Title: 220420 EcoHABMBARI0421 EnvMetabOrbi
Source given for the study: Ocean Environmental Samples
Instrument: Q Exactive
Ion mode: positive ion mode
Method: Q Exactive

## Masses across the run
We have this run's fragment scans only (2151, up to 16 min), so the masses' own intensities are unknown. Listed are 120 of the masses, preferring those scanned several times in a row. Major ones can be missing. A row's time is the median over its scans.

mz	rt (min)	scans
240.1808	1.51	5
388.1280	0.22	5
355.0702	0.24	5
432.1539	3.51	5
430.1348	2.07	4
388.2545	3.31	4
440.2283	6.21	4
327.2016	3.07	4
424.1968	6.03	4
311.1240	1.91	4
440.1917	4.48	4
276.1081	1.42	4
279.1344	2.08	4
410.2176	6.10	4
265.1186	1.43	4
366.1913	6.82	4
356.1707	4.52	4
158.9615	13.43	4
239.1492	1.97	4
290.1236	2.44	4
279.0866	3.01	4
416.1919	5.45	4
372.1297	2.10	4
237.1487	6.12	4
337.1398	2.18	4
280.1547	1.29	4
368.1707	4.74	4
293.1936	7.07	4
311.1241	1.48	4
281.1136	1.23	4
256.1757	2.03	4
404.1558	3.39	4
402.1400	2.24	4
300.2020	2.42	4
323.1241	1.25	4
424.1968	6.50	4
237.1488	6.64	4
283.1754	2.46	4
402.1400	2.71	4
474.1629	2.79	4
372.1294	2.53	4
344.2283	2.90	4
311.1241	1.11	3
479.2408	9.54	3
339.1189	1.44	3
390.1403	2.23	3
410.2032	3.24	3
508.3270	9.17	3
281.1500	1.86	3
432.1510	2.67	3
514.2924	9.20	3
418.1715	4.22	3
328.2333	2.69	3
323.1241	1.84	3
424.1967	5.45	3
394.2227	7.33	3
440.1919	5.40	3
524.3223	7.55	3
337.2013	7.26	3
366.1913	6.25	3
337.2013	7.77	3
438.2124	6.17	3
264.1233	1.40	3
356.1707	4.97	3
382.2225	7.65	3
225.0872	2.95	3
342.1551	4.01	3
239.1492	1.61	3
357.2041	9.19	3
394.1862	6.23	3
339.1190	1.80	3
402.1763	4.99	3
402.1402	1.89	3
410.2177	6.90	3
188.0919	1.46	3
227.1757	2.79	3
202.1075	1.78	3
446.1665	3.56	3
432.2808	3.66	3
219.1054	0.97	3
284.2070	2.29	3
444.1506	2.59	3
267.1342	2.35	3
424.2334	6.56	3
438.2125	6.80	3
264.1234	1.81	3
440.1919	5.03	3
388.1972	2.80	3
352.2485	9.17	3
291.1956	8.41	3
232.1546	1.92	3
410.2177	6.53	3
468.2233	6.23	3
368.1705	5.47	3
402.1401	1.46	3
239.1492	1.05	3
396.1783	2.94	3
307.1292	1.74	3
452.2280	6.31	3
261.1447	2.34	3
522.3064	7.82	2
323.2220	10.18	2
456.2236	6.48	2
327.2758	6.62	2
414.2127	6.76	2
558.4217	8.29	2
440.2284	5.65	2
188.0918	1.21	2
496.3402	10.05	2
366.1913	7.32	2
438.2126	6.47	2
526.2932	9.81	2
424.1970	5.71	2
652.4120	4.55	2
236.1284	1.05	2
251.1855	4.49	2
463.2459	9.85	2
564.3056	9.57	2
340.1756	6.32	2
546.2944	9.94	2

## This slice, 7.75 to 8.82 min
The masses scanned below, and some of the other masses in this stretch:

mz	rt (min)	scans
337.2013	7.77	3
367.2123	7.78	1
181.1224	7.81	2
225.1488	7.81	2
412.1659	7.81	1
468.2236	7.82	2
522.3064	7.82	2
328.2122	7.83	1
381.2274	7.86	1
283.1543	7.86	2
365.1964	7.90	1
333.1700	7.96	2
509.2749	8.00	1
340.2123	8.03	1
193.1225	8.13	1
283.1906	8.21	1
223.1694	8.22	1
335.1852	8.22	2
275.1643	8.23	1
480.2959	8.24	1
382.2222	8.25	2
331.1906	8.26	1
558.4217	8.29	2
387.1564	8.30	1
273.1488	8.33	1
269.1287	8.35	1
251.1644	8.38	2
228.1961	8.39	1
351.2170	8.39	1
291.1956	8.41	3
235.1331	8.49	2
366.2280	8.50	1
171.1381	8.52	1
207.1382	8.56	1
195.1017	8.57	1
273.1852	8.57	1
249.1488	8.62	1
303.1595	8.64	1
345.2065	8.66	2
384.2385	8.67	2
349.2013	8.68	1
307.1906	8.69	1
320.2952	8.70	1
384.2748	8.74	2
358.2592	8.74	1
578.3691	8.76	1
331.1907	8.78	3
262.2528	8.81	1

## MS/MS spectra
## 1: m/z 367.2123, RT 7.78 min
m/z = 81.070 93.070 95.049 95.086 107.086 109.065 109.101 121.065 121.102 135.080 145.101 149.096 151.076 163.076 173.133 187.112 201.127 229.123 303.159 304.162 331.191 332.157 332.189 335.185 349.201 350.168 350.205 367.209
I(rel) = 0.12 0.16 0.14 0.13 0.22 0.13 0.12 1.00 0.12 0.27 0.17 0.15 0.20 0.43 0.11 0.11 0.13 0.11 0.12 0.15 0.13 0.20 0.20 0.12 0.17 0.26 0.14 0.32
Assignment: Tentative composition C20H31O6+. (p = 0.59).
Fragment ions:
  m/z 81.070 C6H9+
  m/z 93.070 C7H9+
  m/z 95.049 C6H7O+
  m/z 95.086 C7H11+
  m/z 107.086 C8H11+
  m/z 109.065 C7H9O+
  m/z 109.101 C8H13+
  m/z 121.065 C8H9O+
  m/z 121.102 C9H13+
  m/z 135.080 C9H11O+
  m/z 145.101 C11H13+
  m/z 149.096 C10H13O+
  m/z 151.076 C9H11O2+
  m/z 163.076 C10H11O2+
  m/z 173.133 C13H17+
  m/z 187.112 C13H15O+
  m/z 201.127 C14H17O+
  m/z 303.159 C18H23O4+
  m/z 331.191 C20H27O4+ loss of 2 H2O
  m/z 335.185 C19H27O5+ loss of CH4O
  m/z 349.201 C20H29O5+ loss of H2O
  m/z 367.209 C20H31O6+ (precursor)

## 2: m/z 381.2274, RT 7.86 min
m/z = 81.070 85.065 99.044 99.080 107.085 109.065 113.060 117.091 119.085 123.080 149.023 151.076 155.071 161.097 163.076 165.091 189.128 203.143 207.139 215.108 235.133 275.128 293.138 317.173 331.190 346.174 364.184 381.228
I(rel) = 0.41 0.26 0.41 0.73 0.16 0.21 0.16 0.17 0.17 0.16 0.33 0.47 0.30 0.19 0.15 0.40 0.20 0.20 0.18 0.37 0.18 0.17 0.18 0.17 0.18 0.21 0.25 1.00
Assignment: Tentative composition C21H33O6+. (p = 0.86).
Fragment ions:
  m/z 81.070 C6H9+
  m/z 85.065 C5H9O+
  m/z 99.044 C5H7O2+
  m/z 99.080 C6H11O+
  m/z 107.085 C8H11+
  m/z 109.065 C7H9O+
  m/z 113.060 C6H9O2+
  m/z 117.091 C6H13O2+
  m/z 119.085 C9H11+
  m/z 123.080 C8H11O+
  m/z 149.023 C8H5O3+
  m/z 151.076 C9H11O2+
  m/z 155.071 C8H11O3+
  m/z 161.097 C11H13O+
  m/z 163.076 C10H11O2+
  m/z 165.091 C10H13O2+
  m/z 189.128 C13H17O+
  m/z 203.143 C14H19O+
  m/z 207.139 C13H19O2+
  m/z 235.133 C14H19O3+
  m/z 331.190 C20H27O4+
  m/z 381.228 C21H33O6+ (precursor)

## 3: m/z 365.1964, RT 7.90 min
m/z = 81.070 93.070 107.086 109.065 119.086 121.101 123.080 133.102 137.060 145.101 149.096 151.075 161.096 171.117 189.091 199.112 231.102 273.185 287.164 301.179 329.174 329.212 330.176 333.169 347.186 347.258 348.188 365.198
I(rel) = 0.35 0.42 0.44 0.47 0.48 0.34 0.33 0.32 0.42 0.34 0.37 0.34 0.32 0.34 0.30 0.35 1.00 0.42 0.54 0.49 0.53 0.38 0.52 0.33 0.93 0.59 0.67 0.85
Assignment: Likely formula C20H28O6 ([M+H]+, ion C20H29O6+). (p = 0.89).
Fragment ions:
  m/z 81.070 C6H9+
  m/z 93.070 C7H9+
  m/z 107.086 C8H11+
  m/z 109.065 C7H9O+
  m/z 119.086 C9H11+
  m/z 121.101 C9H13+
  m/z 123.080 C8H11O+
  m/z 133.102 C10H13+
  m/z 137.060 C8H9O2+
  m/z 145.101 C11H13+
  m/z 149.096 C10H13O+
  m/z 151.075 C9H11O2+
  m/z 161.096 C11H13O+
  m/z 171.117 C13H15+
  m/z 189.091 C12H13O2+
  m/z 199.112 C14H15O+
  m/z 231.102 C14H15O3+
  m/z 273.185 C18H25O2+ loss of C2H4O4
  m/z 287.164 C18H23O3+ loss of C2H6O3
  m/z 301.179 C19H25O3+ loss of CH2O2 + H2O
  m/z 347.186 C20H27O5+ loss of H2O
  m/z 365.198 C20H29O6+ (precursor)

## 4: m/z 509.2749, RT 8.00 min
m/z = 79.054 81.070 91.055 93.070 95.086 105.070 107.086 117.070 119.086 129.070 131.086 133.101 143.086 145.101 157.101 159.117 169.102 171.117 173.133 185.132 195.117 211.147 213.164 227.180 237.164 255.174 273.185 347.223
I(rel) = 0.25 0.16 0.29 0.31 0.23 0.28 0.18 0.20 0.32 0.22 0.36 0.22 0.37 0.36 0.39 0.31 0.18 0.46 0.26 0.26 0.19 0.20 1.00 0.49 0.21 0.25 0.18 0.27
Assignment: The ion is C27H41O9+. (p = 0.97).
Fragment ions:
  m/z 79.054 C6H7+
  m/z 81.070 C6H9+
  m/z 91.055 C7H7+
  m/z 93.070 C7H9+
  m/z 95.086 C7H11+
  m/z 105.070 C8H9+
  m/z 107.086 C8H11+
  m/z 117.070 C9H9+
  m/z 119.086 C9H11+
  m/z 129.070 C10H9+
  m/z 131.086 C10H11+
  m/z 133.101 C10H13+
  m/z 143.086 C11H11+
  m/z 145.101 C11H13+
  m/z 157.101 C12H13+
  m/z 159.117 C12H15+
  m/z 169.102 C13H13+
  m/z 171.117 C13H15+
  m/z 173.133 C13H17+
  m/z 185.132 C14H17+
  m/z 195.117 C15H15+
  m/z 211.147 C16H19+
  m/z 213.164 C16H21+
  m/z 227.180 C17H23+
  m/z 237.164 C18H21+
  m/z 255.174 C18H23O+
  m/z 273.185 C18H25O2+
  m/z 347.223 C21H31O4+

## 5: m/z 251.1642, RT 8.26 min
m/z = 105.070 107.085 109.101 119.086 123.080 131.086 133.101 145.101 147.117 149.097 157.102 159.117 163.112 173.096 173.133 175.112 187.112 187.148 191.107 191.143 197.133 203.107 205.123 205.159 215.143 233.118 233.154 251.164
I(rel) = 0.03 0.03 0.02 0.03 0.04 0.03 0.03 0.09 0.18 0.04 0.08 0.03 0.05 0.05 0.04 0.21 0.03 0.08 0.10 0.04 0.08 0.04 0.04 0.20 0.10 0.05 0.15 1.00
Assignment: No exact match. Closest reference: Damsin, C=C1C(=O)OC2C1CCC(C)C1CCC(=O)C12C ([M+H]+ 249.1485), shifted by +2.0157 (+H2). (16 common, 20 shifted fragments) That gives C15H22O3 ([M+H]+). Likely change: two more hydrogens (a reduced form). The link is tentative.
Fragment ions:
  m/z 105.070 C8H9+
  m/z 107.085 C8H11+
  m/z 109.101 C8H13+
  m/z 119.086 C9H11+
  m/z 123.080 C8H11O+
  m/z 131.086 C10H11+
  m/z 133.101 C10H13+
  m/z 145.101 C11H13+
  m/z 147.117 C11H15+
  m/z 149.097 C10H13O+
  m/z 157.102 C12H13+
  m/z 159.117 C12H15+ loss of C3H8O3
  m/z 163.112 C11H15O+ loss of C4H8O2
  m/z 173.096 C12H13O+
  m/z 173.133 C13H17+ loss of C2H6O3
  m/z 175.112 C12H15O+ loss of C3H8O2
  m/z 187.112 C13H15O+
  m/z 187.148 C14H19+ loss of CH2O2 + H2O
  m/z 191.107 C12H15O2+ loss of C3H8O
  m/z 191.143 C13H19O+ loss of C2H4O2
  m/z 197.133 C15H17+ loss of 3 H2O
  m/z 205.159 C14H21O+ loss of CH2O2
  m/z 215.143 C15H19O+ loss of 2 H2O
  m/z 233.154 C15H21O2+ loss of H2O
  m/z 251.164 C15H23O3+ (precursor)

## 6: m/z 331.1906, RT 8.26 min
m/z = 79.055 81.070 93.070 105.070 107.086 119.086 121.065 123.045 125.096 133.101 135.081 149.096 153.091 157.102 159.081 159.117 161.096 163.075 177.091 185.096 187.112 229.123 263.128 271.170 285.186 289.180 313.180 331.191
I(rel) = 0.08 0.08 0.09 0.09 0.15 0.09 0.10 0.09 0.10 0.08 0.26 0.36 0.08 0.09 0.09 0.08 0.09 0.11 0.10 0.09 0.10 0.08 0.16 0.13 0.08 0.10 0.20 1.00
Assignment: The ion is C20H27O4+. (p = 1.00).
Fragment ions:
  m/z 79.055 C6H7+
  m/z 81.070 C6H9+
  m/z 93.070 C7H9+
  m/z 105.070 C8H9+
  m/z 107.086 C8H11+
  m/z 119.086 C9H11+
  m/z 121.065 C8H9O+
  m/z 123.045 C7H7O2+
  m/z 125.096 C8H13O+
  m/z 133.101 C10H13+
  m/z 135.081 C9H11O+
  m/z 149.096 C10H13O+
  m/z 153.091 C9H13O2+
  m/z 157.102 C12H13+
  m/z 159.081 C11H11O+
  m/z 159.117 C12H15+
  m/z 161.096 C11H13O+
  m/z 163.075 C10H11O2+
  m/z 177.091 C11H13O2+
  m/z 185.096 C13H13O+
  m/z 187.112 C13H15O+
  m/z 229.123 C15H17O2+
  m/z 263.128 C15H19O4+ loss of C5H8
  m/z 271.170 C18H23O2+ loss of C2H4O2
  m/z 285.186 C19H25O2+ loss of CH2O2
  m/z 289.180 C18H25O3+ loss of C2H2O
  m/z 313.180 C20H25O3+ loss of H2O
  m/z 331.191 C20H27O4+ (precursor)

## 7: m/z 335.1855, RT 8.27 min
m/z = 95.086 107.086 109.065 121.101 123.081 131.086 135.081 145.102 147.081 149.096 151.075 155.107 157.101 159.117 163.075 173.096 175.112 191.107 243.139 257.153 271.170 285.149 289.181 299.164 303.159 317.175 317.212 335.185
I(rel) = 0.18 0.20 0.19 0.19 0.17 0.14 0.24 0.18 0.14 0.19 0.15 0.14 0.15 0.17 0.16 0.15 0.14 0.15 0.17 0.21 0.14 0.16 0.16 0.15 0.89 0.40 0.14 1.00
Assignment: The ion is C19H27O5+. (p = 1.00).
Fragment ions:
  m/z 95.086 C7H11+
  m/z 107.086 C8H11+
  m/z 109.065 C7H9O+
  m/z 121.101 C9H13+
  m/z 123.081 C8H11O+
  m/z 131.086 C10H11+
  m/z 135.081 C9H11O+
  m/z 145.102 C11H13+
  m/z 147.081 C10H11O+
  m/z 149.096 C10H13O+
  m/z 151.075 C9H11O2+
  m/z 155.107 C9H15O2+
  m/z 157.101 C12H13+
  m/z 159.117 C12H15+
  m/z 163.075 C10H11O2+
  m/z 173.096 C12H13O+
  m/z 175.112 C12H15O+
  m/z 191.107 C12H15O2+
  m/z 243.139 C16H19O2+ loss of C3H8O3
  m/z 257.153 C17H21O2+ loss of C2H6O3
  m/z 271.170 C18H23O2+ loss of CH2O2 + H2O
  m/z 285.149 C18H21O3+
  m/z 289.181 C18H25O3+ loss of CH2O2
  m/z 299.164 C19H23O3+ loss of 2 H2O
  m/z 303.159 C18H23O4+ loss of CH4O
  m/z 317.175 C19H25O4+ loss of H2O
  m/z 335.185 C19H27O5+ (precursor)

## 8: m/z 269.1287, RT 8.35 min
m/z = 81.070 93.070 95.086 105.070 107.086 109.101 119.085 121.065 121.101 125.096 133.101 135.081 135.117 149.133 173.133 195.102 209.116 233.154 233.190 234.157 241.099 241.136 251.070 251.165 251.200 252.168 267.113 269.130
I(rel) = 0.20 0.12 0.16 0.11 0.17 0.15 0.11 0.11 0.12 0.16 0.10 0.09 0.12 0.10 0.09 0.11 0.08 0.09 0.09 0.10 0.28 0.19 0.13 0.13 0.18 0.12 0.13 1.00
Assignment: Likely formula C16H16N2O2 ([M+H]+, ion C16H17N2O2+). This scan alone may not settle the call. (p = 0.90).
Fragment ions:
  m/z 81.070 C6H9+
  m/z 93.070 C7H9+
  m/z 95.086 C7H11+
  m/z 105.070 C8H9+
  m/z 107.086 C8H11+
  m/z 109.101 C8H13+
  m/z 119.085 C9H11+
  m/z 121.065 C8H9O+
  m/z 121.101 C9H13+
  m/z 125.096 C8H13O+
  m/z 133.101 C10H13+
  m/z 135.081 C9H11O+
  m/z 173.133 C13H17+ loss of C3N2O2
  m/z 269.130 C16H17N2O2+ (precursor)

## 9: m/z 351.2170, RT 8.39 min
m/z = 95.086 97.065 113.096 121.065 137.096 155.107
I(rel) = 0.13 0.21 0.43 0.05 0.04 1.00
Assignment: The ion is C20H31O5+. (p = 0.99).
Fragment ions:
  m/z 95.086 C7H11+
  m/z 97.065 C6H9O+
  m/z 113.096 C7H13O+
  m/z 121.065 C8H9O+
  m/z 155.107 C9H15O2+

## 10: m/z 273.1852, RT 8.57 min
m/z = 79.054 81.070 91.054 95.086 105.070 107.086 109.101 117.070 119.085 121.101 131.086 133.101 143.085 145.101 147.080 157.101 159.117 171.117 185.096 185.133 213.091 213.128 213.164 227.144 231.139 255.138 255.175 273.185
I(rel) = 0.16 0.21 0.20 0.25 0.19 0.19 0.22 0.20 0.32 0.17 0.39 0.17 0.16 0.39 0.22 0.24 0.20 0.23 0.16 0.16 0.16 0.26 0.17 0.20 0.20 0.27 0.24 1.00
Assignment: The ion is C18H25O2+. (p = 1.00).
Fragment ions:
  m/z 79.054 C6H7+
  m/z 81.070 C6H9+
  m/z 91.054 C7H7+
  m/z 95.086 C7H11+
  m/z 105.070 C8H9+
  m/z 107.086 C8H11+
  m/z 109.101 C8H13+
  m/z 117.070 C9H9+
  m/z 119.085 C9H11+
  m/z 121.101 C9H13+
  m/z 131.086 C10H11+
  m/z 133.101 C10H13+
  m/z 143.085 C11H11+
  m/z 145.101 C11H13+
  m/z 147.080 C10H11O+
  m/z 157.101 C12H13+
  m/z 159.117 C12H15+
  m/z 171.117 C13H15+
  m/z 185.096 C13H13O+ loss of C5H12O
  m/z 185.133 C14H17+ loss of C4H8O2
  m/z 213.128 C15H17O+ loss of C3H8O
  m/z 213.164 C16H21+ loss of C2H4O2
  m/z 227.144 C16H19O+ loss of C2H6O
  m/z 231.139 C15H19O2+ loss of C3H6
  m/z 255.175 C18H23O+ loss of H2O
  m/z 273.185 C18H25O2+ (precursor)

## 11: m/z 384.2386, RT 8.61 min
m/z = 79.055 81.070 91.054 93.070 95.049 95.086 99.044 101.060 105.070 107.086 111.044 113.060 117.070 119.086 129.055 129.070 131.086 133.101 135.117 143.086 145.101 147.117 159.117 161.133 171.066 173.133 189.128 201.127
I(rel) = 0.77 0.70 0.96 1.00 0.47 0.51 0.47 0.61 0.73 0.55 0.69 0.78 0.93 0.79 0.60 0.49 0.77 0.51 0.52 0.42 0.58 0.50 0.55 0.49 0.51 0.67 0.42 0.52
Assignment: Likely formula C20H30O6 ([M+NH4]+, ion C20H34NO6+). (p = 0.95).
Fragment ions:
  m/z 79.055 C6H7+
  m/z 81.070 C6H9+
  m/z 91.054 C7H7+
  m/z 93.070 C7H9+
  m/z 95.049 C6H7O+
  m/z 95.086 C7H11+
  m/z 99.044 C5H7O2+
  m/z 101.060 C5H9O2+
  m/z 105.070 C8H9+
  m/z 107.086 C8H11+
  m/z 111.044 C6H7O2+
  m/z 113.060 C6H9O2+
  m/z 117.070 C9H9+
  m/z 119.086 C9H11+
  m/z 129.055 C6H9O3+
  m/z 129.070 C10H9+
  m/z 131.086 C10H11+
  m/z 133.101 C10H13+
  m/z 135.117 C10H15+
  m/z 143.086 C11H11+
  m/z 145.101 C11H13+
  m/z 147.117 C11H15+
  m/z 159.117 C12H15+
  m/z 161.133 C12H17+
  m/z 171.066 C8H11O4+
  m/z 173.133 C13H17+
  m/z 189.128 C13H17O+
  m/z 201.127 C14H17O+

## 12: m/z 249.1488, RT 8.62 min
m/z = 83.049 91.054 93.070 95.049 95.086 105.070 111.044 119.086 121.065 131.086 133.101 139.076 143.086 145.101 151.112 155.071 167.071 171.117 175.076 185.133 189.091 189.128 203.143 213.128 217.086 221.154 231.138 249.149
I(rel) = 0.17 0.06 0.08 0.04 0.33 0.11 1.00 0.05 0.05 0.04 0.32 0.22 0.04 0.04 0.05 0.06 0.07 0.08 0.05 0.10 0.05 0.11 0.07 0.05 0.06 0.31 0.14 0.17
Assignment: The ion is C15H21O3+. (p = 1.00).
Fragment ions:
  m/z 83.049 C5H7O+
  m/z 91.054 C7H7+
  m/z 93.070 C7H9+
  m/z 95.049 C6H7O+
  m/z 95.086 C7H11+
  m/z 105.070 C8H9+
  m/z 111.044 C6H7O2+
  m/z 119.086 C9H11+
  m/z 121.065 C8H9O+
  m/z 131.086 C10H11+
  m/z 133.101 C10H13+
  m/z 139.076 C8H11O2+
  m/z 143.086 C11H11+
  m/z 145.101 C11H13+
  m/z 151.112 C10H15O+ loss of C5H6O2
  m/z 155.071 C8H11O3+ loss of C7H10
  m/z 167.071 C9H11O3+ loss of C6H10
  m/z 171.117 C13H15+ loss of C2H6O3
  m/z 175.076 C11H11O2+ loss of C4H10O
  m/z 185.133 C14H17+ loss of CH2O2 + H2O
  m/z 189.091 C12H13O2+ loss of C3H8O
  m/z 189.128 C13H17O+ loss of C2H4O2
  m/z 203.143 C14H19O+ loss of CH2O2
  m/z 213.128 C15H17O+ loss of 2 H2O
  m/z 221.154 C14H21O2+ loss of CO
  m/z 231.138 C15H19O2+ loss of H2O
  m/z 249.149 C15H21O3+ (precursor)

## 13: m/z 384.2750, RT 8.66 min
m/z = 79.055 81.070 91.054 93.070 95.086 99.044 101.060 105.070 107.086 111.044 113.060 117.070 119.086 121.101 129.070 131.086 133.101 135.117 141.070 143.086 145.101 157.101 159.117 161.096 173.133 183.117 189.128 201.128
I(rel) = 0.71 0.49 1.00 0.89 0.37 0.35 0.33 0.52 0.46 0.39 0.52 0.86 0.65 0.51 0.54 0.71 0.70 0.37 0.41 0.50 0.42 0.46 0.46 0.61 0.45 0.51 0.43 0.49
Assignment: The ion is C21H38NO5+. (p = 0.99).
Fragment ions:
  m/z 79.055 C6H7+
  m/z 81.070 C6H9+
  m/z 91.054 C7H7+
  m/z 93.070 C7H9+
  m/z 95.086 C7H11+
  m/z 99.044 C5H7O2+
  m/z 101.060 C5H9O2+
  m/z 105.070 C8H9+
  m/z 107.086 C8H11+
  m/z 111.044 C6H7O2+
  m/z 113.060 C6H9O2+
  m/z 117.070 C9H9+
  m/z 119.086 C9H11+
  m/z 121.101 C9H13+
  m/z 129.070 C10H9+
  m/z 131.086 C10H11+
  m/z 133.101 C10H13+
  m/z 135.117 C10H15+
  m/z 141.070 C11H9+
  m/z 143.086 C11H11+
  m/z 145.101 C11H13+
  m/z 157.101 C12H13+
  m/z 159.117 C12H15+
  m/z 161.096 C11H13O+
  m/z 173.133 C13H17+
  m/z 183.117 C14H15+
  m/z 189.128 C13H17O+
  m/z 201.128 C14H17O+

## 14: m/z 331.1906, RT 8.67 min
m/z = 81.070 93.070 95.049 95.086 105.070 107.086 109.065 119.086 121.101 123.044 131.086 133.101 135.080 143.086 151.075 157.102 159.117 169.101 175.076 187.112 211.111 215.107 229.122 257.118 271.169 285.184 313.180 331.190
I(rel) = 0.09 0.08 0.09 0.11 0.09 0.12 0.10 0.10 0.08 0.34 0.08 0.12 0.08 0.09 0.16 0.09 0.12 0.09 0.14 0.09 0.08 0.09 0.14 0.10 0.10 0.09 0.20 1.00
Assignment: The ion is C20H27O4+. (p = 1.00).
Fragment ions:
  m/z 81.070 C6H9+
  m/z 93.070 C7H9+
  m/z 95.049 C6H7O+
  m/z 95.086 C7H11+
  m/z 105.070 C8H9+
  m/z 107.086 C8H11+
  m/z 109.065 C7H9O+
  m/z 119.086 C9H11+
  m/z 121.101 C9H13+
  m/z 123.044 C7H7O2+
  m/z 131.086 C10H11+
  m/z 133.101 C10H13+
  m/z 135.080 C9H11O+
  m/z 143.086 C11H11+
  m/z 151.075 C9H11O2+
  m/z 157.102 C12H13+
  m/z 159.117 C12H15+
  m/z 169.101 C13H13+
  m/z 175.076 C11H11O2+
  m/z 187.112 C13H15O+
  m/z 215.107 C14H15O2+
  m/z 229.122 C15H17O2+
  m/z 257.118 C16H17O3+ loss of C4H10O
  m/z 271.169 C18H23O2+ loss of C2H4O2
  m/z 313.180 C20H25O3+ loss of H2O
  m/z 331.190 C20H27O4+ (precursor)

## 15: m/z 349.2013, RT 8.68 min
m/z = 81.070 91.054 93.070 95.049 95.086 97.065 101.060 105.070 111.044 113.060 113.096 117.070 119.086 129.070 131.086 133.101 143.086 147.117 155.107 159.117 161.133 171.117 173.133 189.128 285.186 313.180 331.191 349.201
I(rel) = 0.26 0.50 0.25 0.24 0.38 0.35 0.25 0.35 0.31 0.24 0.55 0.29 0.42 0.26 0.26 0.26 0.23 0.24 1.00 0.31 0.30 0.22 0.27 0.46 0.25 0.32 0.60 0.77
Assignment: The ion is C20H29O5+. (p = 1.00).
Fragment ions:
  m/z 81.070 C6H9+
  m/z 91.054 C7H7+
  m/z 93.070 C7H9+
  m/z 95.049 C6H7O+
  m/z 95.086 C7H11+
  m/z 97.065 C6H9O+
  m/z 101.060 C5H9O2+
  m/z 105.070 C8H9+
  m/z 111.044 C6H7O2+
  m/z 113.060 C6H9O2+
  m/z 113.096 C7H13O+
  m/z 117.070 C9H9+
  m/z 119.086 C9H11+
  m/z 129.070 C10H9+
  m/z 131.086 C10H11+
  m/z 133.101 C10H13+
  m/z 143.086 C11H11+
  m/z 147.117 C11H15+
  m/z 155.107 C9H15O2+
  m/z 159.117 C12H15+
  m/z 161.133 C12H17+
  m/z 171.117 C13H15+
  m/z 173.133 C13H17+
  m/z 189.128 C13H17O+
  m/z 285.186 C19H25O2+ loss of CH2O2 + H2O
  m/z 313.180 C20H25O3+ loss of 2 H2O
  m/z 331.191 C20H27O4+ loss of H2O
  m/z 349.201 C20H29O5+ (precursor)

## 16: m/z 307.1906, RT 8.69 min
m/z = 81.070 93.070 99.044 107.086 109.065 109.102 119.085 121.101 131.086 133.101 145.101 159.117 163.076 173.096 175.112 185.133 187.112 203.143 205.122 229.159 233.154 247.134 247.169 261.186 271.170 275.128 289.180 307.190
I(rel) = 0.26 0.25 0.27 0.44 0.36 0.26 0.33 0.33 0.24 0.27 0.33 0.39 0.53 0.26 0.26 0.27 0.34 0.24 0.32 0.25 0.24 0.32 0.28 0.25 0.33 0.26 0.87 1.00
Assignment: The ion is C18H27O4+. (p = 1.00).
Fragment ions:
  m/z 81.070 C6H9+
  m/z 93.070 C7H9+
  m/z 99.044 C5H7O2+
  m/z 107.086 C8H11+
  m/z 109.065 C7H9O+
  m/z 109.102 C8H13+
  m/z 119.085 C9H11+
  m/z 121.101 C9H13+
  m/z 131.086 C10H11+
  m/z 133.101 C10H13+
  m/z 145.101 C11H13+
  m/z 159.117 C12H15+
  m/z 163.076 C10H11O2+
  m/z 173.096 C12H13O+
  m/z 175.112 C12H15O+
  m/z 185.133 C14H17+
  m/z 187.112 C13H15O+
  m/z 203.143 C14H19O+
  m/z 205.122 C13H17O2+
  m/z 229.159 C16H21O+ loss of C2H6O3
  m/z 233.154 C15H21O2+ loss of C3H6O2
  m/z 247.134 C15H19O3+ loss of C3H8O
  m/z 247.169 C16H23O2+ loss of C2H4O2
  m/z 261.186 C17H25O2+ loss of CH2O2
  m/z 271.170 C18H23O2+ loss of 2 H2O
  m/z 289.180 C18H25O3+ loss of H2O
  m/z 307.190 C18H27O4+ (precursor)

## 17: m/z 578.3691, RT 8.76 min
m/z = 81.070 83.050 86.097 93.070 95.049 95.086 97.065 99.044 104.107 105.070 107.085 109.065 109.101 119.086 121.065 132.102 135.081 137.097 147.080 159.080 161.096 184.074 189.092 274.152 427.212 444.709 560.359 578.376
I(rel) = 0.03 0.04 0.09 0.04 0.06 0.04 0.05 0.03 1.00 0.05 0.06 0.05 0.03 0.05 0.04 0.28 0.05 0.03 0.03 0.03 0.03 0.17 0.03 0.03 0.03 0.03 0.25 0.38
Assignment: Tentative composition C32H52NO8+. (p = 0.52).
Fragment ions:
  m/z 86.097 C5H12N+
  m/z 95.049 C6H7O+
  m/z 95.086 C7H11+
  m/z 97.065 C6H9O+
  m/z 104.107 C5H14NO+
  m/z 105.070 C8H9+
  m/z 107.085 C8H11+
  m/z 109.065 C7H9O+
  m/z 119.086 C9H11+
  m/z 121.065 C8H9O+
  m/z 132.102 C6H14NO2+
  m/z 135.081 C9H11O+
  m/z 560.359 C32H50NO7+ loss of H2O
  m/z 578.376 C32H52NO8+ (precursor)

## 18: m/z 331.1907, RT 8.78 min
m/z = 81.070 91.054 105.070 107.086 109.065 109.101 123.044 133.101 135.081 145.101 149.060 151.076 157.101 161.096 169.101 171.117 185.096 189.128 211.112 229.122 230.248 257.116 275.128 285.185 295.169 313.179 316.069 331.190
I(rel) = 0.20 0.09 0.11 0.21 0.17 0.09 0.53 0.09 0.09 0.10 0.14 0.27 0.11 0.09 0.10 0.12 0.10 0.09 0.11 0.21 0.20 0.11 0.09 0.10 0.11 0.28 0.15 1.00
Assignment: The ion is C20H27O4+. (p = 1.00).
Fragment ions:
  m/z 81.070 C6H9+
  m/z 91.054 C7H7+
  m/z 105.070 C8H9+
  m/z 107.086 C8H11+
  m/z 109.065 C7H9O+
  m/z 109.101 C8H13+
  m/z 123.044 C7H7O2+
  m/z 133.101 C10H13+
  m/z 135.081 C9H11O+
  m/z 145.101 C11H13+
  m/z 149.060 C9H9O2+
  m/z 151.076 C9H11O2+
  m/z 157.101 C12H13+
  m/z 161.096 C11H13O+
  m/z 169.101 C13H13+
  m/z 171.117 C13H15+
  m/z 185.096 C13H13O+
  m/z 189.128 C13H17O+
  m/z 211.112 C15H15O+
  m/z 229.122 C15H17O2+
  m/z 275.128 C16H19O4+ loss of C4H8
  m/z 285.185 C19H25O2+ loss of CH2O2
  m/z 295.169 C20H23O2+ loss of 2 H2O
  m/z 313.179 C20H25O3+ loss of H2O
  m/z 331.190 C20H27O4+ (precursor)

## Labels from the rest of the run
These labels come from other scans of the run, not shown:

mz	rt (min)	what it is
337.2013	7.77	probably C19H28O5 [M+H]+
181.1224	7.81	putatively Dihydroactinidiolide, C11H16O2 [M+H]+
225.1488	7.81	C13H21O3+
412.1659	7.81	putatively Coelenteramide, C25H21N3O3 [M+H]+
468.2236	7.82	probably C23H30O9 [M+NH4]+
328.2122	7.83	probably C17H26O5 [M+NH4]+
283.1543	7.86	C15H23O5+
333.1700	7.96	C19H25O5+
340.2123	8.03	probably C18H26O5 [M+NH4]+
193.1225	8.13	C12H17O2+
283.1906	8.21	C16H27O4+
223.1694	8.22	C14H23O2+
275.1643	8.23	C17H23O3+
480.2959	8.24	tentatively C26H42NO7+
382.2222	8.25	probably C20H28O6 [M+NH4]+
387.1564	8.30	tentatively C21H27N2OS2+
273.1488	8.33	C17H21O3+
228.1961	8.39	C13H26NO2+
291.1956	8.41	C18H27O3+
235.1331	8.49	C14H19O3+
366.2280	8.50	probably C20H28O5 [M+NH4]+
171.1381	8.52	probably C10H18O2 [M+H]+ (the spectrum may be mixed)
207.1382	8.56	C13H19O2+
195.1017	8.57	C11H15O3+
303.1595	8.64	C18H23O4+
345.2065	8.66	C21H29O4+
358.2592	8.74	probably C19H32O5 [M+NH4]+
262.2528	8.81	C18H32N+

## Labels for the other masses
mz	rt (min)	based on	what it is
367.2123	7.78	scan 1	tentatively C20H31O6+
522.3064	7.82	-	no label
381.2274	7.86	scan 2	tentatively C21H33O6+
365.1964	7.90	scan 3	probably C20H28O6 [M+H]+
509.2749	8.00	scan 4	C27H41O9+
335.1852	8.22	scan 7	C19H27O5+
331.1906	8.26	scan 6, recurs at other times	C20H27O4+ (perhaps background, or a peak's tail)
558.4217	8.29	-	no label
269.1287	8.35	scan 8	probably C16H16N2O2 [M+H]+
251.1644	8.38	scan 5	probably C15H22O3 [M+H]+
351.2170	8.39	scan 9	C20H31O5+
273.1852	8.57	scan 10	C18H25O2+
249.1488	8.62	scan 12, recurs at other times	C15H21O3+ (perhaps background, or a peak's tail)
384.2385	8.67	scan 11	probably C20H30O6 [M+NH4]+
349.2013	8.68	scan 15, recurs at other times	C20H29O5+ (perhaps background, or a peak's tail)
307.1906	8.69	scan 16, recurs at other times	C18H27O4+ (perhaps background, or a peak's tail)
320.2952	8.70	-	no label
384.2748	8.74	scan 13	C21H38NO5+
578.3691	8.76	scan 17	tentatively C32H52NO8+
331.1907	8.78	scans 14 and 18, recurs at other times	C20H27O4+ (perhaps background, or a peak's tail)